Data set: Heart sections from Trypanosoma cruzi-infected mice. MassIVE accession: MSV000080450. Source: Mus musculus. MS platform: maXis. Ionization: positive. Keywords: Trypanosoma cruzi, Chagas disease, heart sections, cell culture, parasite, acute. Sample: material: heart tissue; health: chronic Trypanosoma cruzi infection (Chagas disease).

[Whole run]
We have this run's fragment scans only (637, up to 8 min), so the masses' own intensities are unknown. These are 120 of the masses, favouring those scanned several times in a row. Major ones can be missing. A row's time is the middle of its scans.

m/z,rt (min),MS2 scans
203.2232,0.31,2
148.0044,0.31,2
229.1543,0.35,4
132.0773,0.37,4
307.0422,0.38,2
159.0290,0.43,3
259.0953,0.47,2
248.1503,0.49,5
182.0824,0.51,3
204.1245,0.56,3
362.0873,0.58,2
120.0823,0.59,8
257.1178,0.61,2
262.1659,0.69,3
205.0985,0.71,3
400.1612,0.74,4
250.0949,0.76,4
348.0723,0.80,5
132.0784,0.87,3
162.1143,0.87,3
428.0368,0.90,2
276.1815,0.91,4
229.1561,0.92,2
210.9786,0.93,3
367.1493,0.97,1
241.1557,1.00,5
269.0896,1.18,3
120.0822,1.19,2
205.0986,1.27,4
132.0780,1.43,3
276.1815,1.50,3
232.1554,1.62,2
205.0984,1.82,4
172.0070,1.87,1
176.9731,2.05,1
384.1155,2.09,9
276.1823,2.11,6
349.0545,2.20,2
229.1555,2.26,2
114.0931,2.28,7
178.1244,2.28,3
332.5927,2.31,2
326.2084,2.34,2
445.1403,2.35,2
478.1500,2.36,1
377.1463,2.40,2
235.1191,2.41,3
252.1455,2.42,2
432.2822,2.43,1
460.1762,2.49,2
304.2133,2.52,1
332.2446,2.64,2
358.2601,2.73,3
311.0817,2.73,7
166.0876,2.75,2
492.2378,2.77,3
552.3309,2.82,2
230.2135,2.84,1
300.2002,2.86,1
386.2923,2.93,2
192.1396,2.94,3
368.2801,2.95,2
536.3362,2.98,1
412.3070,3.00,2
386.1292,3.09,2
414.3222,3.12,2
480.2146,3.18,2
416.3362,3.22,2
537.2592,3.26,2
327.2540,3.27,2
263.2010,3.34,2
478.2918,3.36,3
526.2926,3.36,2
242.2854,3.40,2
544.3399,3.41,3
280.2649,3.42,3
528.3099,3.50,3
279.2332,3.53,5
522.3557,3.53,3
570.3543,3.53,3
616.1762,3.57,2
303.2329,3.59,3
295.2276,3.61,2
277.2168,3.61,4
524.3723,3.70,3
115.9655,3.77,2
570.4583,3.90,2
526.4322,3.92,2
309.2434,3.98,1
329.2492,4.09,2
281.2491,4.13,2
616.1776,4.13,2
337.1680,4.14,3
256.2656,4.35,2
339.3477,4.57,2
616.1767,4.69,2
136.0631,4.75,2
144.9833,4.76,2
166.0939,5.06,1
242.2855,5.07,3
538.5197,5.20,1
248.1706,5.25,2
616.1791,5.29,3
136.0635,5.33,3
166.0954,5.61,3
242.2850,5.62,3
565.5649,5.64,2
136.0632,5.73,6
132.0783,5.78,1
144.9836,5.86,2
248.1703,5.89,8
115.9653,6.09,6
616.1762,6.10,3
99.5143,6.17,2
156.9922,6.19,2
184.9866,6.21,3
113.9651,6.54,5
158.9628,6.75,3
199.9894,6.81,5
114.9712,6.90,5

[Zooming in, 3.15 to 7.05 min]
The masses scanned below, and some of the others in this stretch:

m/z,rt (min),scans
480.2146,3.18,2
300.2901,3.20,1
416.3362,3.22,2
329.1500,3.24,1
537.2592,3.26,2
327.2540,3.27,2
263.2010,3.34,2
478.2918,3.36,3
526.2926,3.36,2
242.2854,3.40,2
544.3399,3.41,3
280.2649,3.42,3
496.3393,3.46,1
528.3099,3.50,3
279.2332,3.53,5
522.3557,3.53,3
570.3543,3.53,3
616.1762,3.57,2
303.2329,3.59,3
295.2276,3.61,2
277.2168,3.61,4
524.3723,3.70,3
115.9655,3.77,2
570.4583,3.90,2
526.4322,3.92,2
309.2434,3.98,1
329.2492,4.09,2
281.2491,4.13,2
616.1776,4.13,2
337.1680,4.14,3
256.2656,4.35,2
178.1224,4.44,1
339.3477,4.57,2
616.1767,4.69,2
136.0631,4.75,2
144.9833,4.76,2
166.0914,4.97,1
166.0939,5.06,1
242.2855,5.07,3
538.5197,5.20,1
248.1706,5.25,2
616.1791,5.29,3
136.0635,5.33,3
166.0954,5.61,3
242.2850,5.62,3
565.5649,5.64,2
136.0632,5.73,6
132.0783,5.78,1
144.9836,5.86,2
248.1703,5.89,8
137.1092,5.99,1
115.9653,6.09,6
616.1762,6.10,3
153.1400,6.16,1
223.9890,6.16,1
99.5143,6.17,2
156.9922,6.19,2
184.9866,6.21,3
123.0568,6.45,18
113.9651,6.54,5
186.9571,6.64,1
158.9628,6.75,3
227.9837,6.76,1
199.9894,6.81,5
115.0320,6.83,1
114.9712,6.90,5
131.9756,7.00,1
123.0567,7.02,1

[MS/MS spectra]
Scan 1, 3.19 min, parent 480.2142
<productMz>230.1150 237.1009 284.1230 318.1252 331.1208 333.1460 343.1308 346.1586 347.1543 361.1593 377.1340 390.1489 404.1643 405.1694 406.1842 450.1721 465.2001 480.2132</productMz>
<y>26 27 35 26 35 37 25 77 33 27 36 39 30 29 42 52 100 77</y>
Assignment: Formula: undetermined. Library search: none.

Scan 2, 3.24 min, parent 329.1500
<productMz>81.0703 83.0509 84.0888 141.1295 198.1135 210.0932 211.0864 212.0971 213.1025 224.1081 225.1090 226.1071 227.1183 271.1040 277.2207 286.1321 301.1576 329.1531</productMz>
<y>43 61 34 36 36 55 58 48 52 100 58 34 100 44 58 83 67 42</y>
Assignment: Mass differences fit CO to 301.1576. Peaks explained: 301.1576 C17H21N2O3+, 227.1183 C14H15N2O+, 224.1081 C15H14NO+. Likely formula C18H20N2O4 ([M+H]+, ion C18H21N2O4+). Confidence 0.79.

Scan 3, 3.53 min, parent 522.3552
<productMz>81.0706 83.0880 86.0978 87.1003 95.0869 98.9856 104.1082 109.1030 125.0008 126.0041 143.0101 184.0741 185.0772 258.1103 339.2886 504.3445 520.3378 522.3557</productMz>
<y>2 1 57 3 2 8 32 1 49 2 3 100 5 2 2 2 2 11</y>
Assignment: Peaks explained: 184.0741 C5H15NO4P+, 86.0978 C5H12N+. Level 3: LPC 18:1 | C26H52NO7P | [M+H]+.

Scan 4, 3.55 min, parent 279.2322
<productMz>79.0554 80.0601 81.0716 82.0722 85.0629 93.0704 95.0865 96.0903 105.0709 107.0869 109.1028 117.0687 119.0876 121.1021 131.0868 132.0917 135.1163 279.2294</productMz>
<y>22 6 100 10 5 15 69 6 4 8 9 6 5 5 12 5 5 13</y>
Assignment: Assigned ions: 95.0865 C7H11+, 81.0716 C6H9+, 79.0554 C6H7+. The ion is C18H31O2+. Confidence 1.00.

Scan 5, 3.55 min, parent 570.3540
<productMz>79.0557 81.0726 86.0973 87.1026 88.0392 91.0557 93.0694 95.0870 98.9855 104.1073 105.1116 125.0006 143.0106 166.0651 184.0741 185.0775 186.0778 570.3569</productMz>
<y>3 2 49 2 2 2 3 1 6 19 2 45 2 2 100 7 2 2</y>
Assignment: Assigned ions: 184.0741 C5H15NO4P+, 125.0006 C2H6O4P+, 104.1073 C5H14NO+, 86.0973 C5H12N+. LPC 22:5, C30H52NO7P, [M+H]+; lysophosphatidylcholine by its class-specific fragments. Double-bond position and branching are not determined.

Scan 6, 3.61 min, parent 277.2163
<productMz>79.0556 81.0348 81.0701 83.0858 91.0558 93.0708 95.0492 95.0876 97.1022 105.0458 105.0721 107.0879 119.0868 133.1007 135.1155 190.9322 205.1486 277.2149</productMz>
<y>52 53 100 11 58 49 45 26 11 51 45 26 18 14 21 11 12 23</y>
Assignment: Peaks explained: 91.0558 C7H7+, 81.0701 C6H9+. The ion is C18H29O2+. Confidence 1.00.

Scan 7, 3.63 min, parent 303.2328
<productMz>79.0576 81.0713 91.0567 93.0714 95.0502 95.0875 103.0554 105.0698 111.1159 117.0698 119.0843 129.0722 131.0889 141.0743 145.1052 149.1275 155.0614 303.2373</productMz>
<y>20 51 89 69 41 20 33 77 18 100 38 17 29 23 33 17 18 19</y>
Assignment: Peaks explained: 117.0698 C9H9+, 105.0698 C8H9+, 93.0714 C7H9+, 91.0567 C7H7+. The ion is C20H31O2+. Confidence 1.00.
Structure candidates for C20H30O2 [M+H]+, most likely first: 0.10 Methyl-1-testosterone, CC12C=CC(=O)CC1CCC1C2CCC2(C)C1CCC2(C)O | 0.07 COC1CCC2C3CCC4CC(=O)C=CC4(C)C3CCC12C | 0.07 CC1CCC2C3CCC4CC(=O)C=CC4(C)C3CCC12CO | 0.76 none of these

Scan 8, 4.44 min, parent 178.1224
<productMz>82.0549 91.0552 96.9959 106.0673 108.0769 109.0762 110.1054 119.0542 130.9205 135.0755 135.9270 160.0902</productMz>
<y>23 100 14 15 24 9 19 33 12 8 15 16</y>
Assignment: Fragments: 106.0673 C7H8N+, 91.0552 C7H7+. Likely formula C11H15NO ([M+H]+, ion C11H16NO+).

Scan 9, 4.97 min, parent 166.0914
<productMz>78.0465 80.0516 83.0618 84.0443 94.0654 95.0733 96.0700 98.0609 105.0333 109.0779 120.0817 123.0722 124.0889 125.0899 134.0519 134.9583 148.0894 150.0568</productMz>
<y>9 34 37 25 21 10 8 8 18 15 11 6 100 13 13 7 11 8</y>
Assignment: Formula: undetermined. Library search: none.

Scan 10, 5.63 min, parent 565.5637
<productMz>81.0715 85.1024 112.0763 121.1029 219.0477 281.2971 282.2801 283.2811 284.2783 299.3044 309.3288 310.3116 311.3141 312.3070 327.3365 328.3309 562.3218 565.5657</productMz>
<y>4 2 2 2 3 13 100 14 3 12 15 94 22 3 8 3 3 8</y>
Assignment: Fragment formulas: 310.3116 C20H40NO+, 282.2801 C18H36NO+. Likely N-[2-(hexadecanoylamino)ethyl]octadecanamide, CCCCCCCCCCCCCCCCCC(=O)NCCNC(=O)CCCCCCCCCCCCCCC or a close isomer (C36H72N2O2, [M+H]+). Confidence 0.73.

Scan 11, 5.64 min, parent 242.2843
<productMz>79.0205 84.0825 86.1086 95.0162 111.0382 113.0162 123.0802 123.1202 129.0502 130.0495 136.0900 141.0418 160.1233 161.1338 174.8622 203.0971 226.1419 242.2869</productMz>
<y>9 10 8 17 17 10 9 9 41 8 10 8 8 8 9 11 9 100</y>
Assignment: Best ion formula, uncertain: C16H36N+.

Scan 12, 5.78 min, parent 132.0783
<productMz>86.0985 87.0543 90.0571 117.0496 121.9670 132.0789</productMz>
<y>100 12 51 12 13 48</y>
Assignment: Best ion formula, uncertain: C4H10N3O2+. This scan alone may not settle the call. Much of the strong signal is not assigned to this ion.

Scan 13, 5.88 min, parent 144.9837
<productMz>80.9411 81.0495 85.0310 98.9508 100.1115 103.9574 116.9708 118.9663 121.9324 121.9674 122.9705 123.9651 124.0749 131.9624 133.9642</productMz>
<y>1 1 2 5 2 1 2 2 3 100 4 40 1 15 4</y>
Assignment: Reads as inorganic or metal-containing ion. Confidence 0.80.

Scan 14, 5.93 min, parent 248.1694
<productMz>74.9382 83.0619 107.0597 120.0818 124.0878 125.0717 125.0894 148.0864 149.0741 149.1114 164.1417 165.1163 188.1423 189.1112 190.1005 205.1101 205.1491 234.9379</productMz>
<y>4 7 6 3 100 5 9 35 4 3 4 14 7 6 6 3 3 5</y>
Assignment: Best ion formula, uncertain: C12H19N6+. The selected precursor is its M+1 isotope peak. Confidence 0.84.

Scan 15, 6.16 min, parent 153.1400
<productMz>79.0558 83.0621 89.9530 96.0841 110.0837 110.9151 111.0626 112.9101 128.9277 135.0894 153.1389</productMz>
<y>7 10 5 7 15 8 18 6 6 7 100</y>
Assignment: The ion is C9H17N2+. This scan alone may not settle the call.

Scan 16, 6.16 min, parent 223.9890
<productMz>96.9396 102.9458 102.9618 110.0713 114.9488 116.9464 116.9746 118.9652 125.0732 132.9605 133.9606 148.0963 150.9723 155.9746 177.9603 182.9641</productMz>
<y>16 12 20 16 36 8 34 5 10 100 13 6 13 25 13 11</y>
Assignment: Reads as inorganic or metal-containing ion. This scan alone may not settle the call. Confidence 0.78.

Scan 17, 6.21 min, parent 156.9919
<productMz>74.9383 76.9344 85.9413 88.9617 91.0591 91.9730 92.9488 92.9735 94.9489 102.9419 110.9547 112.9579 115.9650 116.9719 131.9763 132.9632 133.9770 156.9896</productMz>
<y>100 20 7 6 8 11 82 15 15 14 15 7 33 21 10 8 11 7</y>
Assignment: Reads as inorganic or metal-containing ion. Confidence 0.80.

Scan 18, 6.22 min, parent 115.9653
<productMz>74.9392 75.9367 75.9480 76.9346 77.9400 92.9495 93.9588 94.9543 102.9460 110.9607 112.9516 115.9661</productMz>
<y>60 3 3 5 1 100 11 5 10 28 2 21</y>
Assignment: Reads as inorganic or metal-containing ion. Confidence 0.80.

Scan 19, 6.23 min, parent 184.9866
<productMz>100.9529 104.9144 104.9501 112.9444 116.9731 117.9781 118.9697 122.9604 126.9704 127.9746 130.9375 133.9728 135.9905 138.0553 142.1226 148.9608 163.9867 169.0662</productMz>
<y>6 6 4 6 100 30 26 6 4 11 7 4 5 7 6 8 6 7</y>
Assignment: Reads as inorganic or metal-containing ion. Confidence 0.80.

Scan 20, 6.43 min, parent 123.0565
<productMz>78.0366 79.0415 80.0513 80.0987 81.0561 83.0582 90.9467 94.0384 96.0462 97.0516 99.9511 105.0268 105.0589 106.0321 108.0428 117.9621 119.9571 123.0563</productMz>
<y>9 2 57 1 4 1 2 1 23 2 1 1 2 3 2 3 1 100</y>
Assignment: Mass differences fit HCN to 96.0462, HNCO to 80.0513, CH3NO to 78.0366. Likely Nicotinamide, NC(=O)c1cccnc1 (C6H6N2O, [M+H]+). This scan alone may not settle the call. Confidence 0.84.
Structure candidates for C6H6N2O [M+H]+, most likely first: 0.84 Nicotinamide, NC(=O)c1cccnc1 | 0.16 none of these

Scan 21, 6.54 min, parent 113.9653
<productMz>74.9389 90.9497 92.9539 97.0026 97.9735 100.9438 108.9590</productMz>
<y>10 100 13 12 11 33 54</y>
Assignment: Likely iron adduct ion: FeC2H4NO+. This scan alone may not settle the call. Confidence 0.93.

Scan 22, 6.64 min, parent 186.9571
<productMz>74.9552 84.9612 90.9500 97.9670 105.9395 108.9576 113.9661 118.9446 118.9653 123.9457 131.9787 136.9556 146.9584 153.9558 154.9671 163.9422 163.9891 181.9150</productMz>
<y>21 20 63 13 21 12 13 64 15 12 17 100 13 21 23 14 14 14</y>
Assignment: Reads as inorganic or metal-containing ion. Confidence 0.80.

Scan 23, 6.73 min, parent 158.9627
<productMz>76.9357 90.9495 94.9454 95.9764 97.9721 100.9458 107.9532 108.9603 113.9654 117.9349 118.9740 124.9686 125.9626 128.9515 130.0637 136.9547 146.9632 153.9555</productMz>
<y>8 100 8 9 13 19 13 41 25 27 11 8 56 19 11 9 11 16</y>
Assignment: Reads as salt cluster ion. Confidence 0.80.

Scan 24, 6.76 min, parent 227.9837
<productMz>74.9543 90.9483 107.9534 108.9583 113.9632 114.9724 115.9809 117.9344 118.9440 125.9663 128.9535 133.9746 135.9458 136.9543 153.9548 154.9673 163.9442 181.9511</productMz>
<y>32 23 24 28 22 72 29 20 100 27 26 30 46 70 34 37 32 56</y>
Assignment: Reads as inorganic or metal-containing ion. Confidence 0.80.

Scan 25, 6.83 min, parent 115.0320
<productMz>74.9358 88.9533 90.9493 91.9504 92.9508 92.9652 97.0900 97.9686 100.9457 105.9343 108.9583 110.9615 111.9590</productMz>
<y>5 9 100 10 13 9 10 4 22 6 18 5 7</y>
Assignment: Reads as inorganic or metal-containing ion. Confidence 0.80.

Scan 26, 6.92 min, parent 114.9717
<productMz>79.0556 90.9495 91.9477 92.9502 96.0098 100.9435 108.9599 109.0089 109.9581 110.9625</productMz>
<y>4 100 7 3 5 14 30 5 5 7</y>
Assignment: Reads as inorganic or metal-containing ion. Confidence 0.80.

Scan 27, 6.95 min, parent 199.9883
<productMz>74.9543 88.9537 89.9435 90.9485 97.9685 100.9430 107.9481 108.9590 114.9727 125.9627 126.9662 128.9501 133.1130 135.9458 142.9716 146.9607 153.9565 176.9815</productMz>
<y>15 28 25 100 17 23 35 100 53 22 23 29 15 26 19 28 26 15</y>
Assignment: Reads as inorganic or metal-containing ion. This scan alone may not settle the call. Confidence 0.78.

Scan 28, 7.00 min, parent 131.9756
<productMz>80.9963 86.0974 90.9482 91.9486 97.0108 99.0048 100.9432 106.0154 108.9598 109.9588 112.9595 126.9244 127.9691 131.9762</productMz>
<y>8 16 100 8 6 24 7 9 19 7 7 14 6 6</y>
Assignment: Reads as inorganic or metal-containing ion. Confidence 0.80.

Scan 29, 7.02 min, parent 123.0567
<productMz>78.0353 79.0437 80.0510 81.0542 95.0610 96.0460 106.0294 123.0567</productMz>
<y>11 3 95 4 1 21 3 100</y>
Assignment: Mass differences fit HCN to 96.0460, HNCO to 80.0510, CH3NO to 78.0353. Best ion formula, uncertain: C6H7N2O+. This scan alone may not settle the call. Confidence 0.58.
Structure candidates for C6H6N2O [M+H]+, most likely first: 0.49 Nicotinamide, NC(=O)c1cccnc1 | 0.51 none of these

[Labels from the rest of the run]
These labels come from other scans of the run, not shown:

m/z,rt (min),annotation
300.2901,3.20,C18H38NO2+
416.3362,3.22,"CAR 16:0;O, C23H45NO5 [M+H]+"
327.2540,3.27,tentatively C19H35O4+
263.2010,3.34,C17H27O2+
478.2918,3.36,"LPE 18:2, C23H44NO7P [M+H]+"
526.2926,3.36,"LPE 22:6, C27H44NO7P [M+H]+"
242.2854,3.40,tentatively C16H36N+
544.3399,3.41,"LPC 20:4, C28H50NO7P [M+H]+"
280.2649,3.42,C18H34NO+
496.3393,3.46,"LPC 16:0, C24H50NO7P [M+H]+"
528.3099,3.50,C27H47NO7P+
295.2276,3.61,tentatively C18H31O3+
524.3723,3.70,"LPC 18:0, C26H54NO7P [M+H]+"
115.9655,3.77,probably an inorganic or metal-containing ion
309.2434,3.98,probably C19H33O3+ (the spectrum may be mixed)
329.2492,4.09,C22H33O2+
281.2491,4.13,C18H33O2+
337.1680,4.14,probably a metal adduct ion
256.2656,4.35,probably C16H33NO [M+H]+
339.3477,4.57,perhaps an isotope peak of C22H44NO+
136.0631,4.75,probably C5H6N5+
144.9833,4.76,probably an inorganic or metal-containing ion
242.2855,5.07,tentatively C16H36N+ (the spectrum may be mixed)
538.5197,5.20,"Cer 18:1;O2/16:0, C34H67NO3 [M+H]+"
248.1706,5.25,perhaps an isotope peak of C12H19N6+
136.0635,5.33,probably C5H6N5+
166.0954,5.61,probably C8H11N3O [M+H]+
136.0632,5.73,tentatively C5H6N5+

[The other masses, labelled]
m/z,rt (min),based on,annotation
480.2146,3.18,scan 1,unknown
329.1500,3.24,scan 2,probably C18H20N2O4 [M+H]+
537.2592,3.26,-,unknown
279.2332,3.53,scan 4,C18H31O2+
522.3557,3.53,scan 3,"LPC 18:1, C26H52NO7P [M+H]+"
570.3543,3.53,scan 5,"LPC 22:5, C30H52NO7P [M+H]+"
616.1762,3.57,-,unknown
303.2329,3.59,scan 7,C20H31O2+
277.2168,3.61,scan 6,C18H29O2+
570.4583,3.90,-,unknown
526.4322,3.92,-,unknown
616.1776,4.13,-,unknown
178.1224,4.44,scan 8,probably C11H15NO [M+H]+
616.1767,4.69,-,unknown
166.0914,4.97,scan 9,unknown
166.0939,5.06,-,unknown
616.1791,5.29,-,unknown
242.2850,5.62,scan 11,tentatively C16H36N+
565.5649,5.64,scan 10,"likely N-[2-(hexadecanoylamino)ethyl]octadecanamide or an isomer, C36H72N2O2 [M+H]+, usually a lab contaminant"
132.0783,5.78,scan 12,tentatively C4H10N3O2+ (the spectrum may be mixed)
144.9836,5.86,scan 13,probably an inorganic or metal-containing ion
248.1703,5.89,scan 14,perhaps an isotope peak of C12H19N6+
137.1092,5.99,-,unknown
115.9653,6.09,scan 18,probably an inorganic or metal-containing ion
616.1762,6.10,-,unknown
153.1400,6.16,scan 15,probably C9H17N2+
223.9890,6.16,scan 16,probably an inorganic or metal-containing ion
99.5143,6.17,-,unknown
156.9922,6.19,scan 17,probably an inorganic or metal-containing ion
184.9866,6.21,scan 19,probably an inorganic or metal-containing ion
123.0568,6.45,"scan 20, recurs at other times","likely Nicotinamide, C6H6N2O [M+H]+ (perhaps background, or a peak's tail)"
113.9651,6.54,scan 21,probably an iron adduct ion
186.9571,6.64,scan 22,probably an inorganic or metal-containing ion
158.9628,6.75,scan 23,probably a salt cluster ion
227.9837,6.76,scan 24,probably an inorganic or metal-containing ion
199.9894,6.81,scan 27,probably an inorganic or metal-containing ion
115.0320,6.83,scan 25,probably an inorganic or metal-containing ion
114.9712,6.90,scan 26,probably an inorganic or metal-containing ion
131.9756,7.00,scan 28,probably an inorganic or metal-containing ion
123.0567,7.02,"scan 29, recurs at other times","tentatively C6H7N2O+ (perhaps background, or a peak's tail)"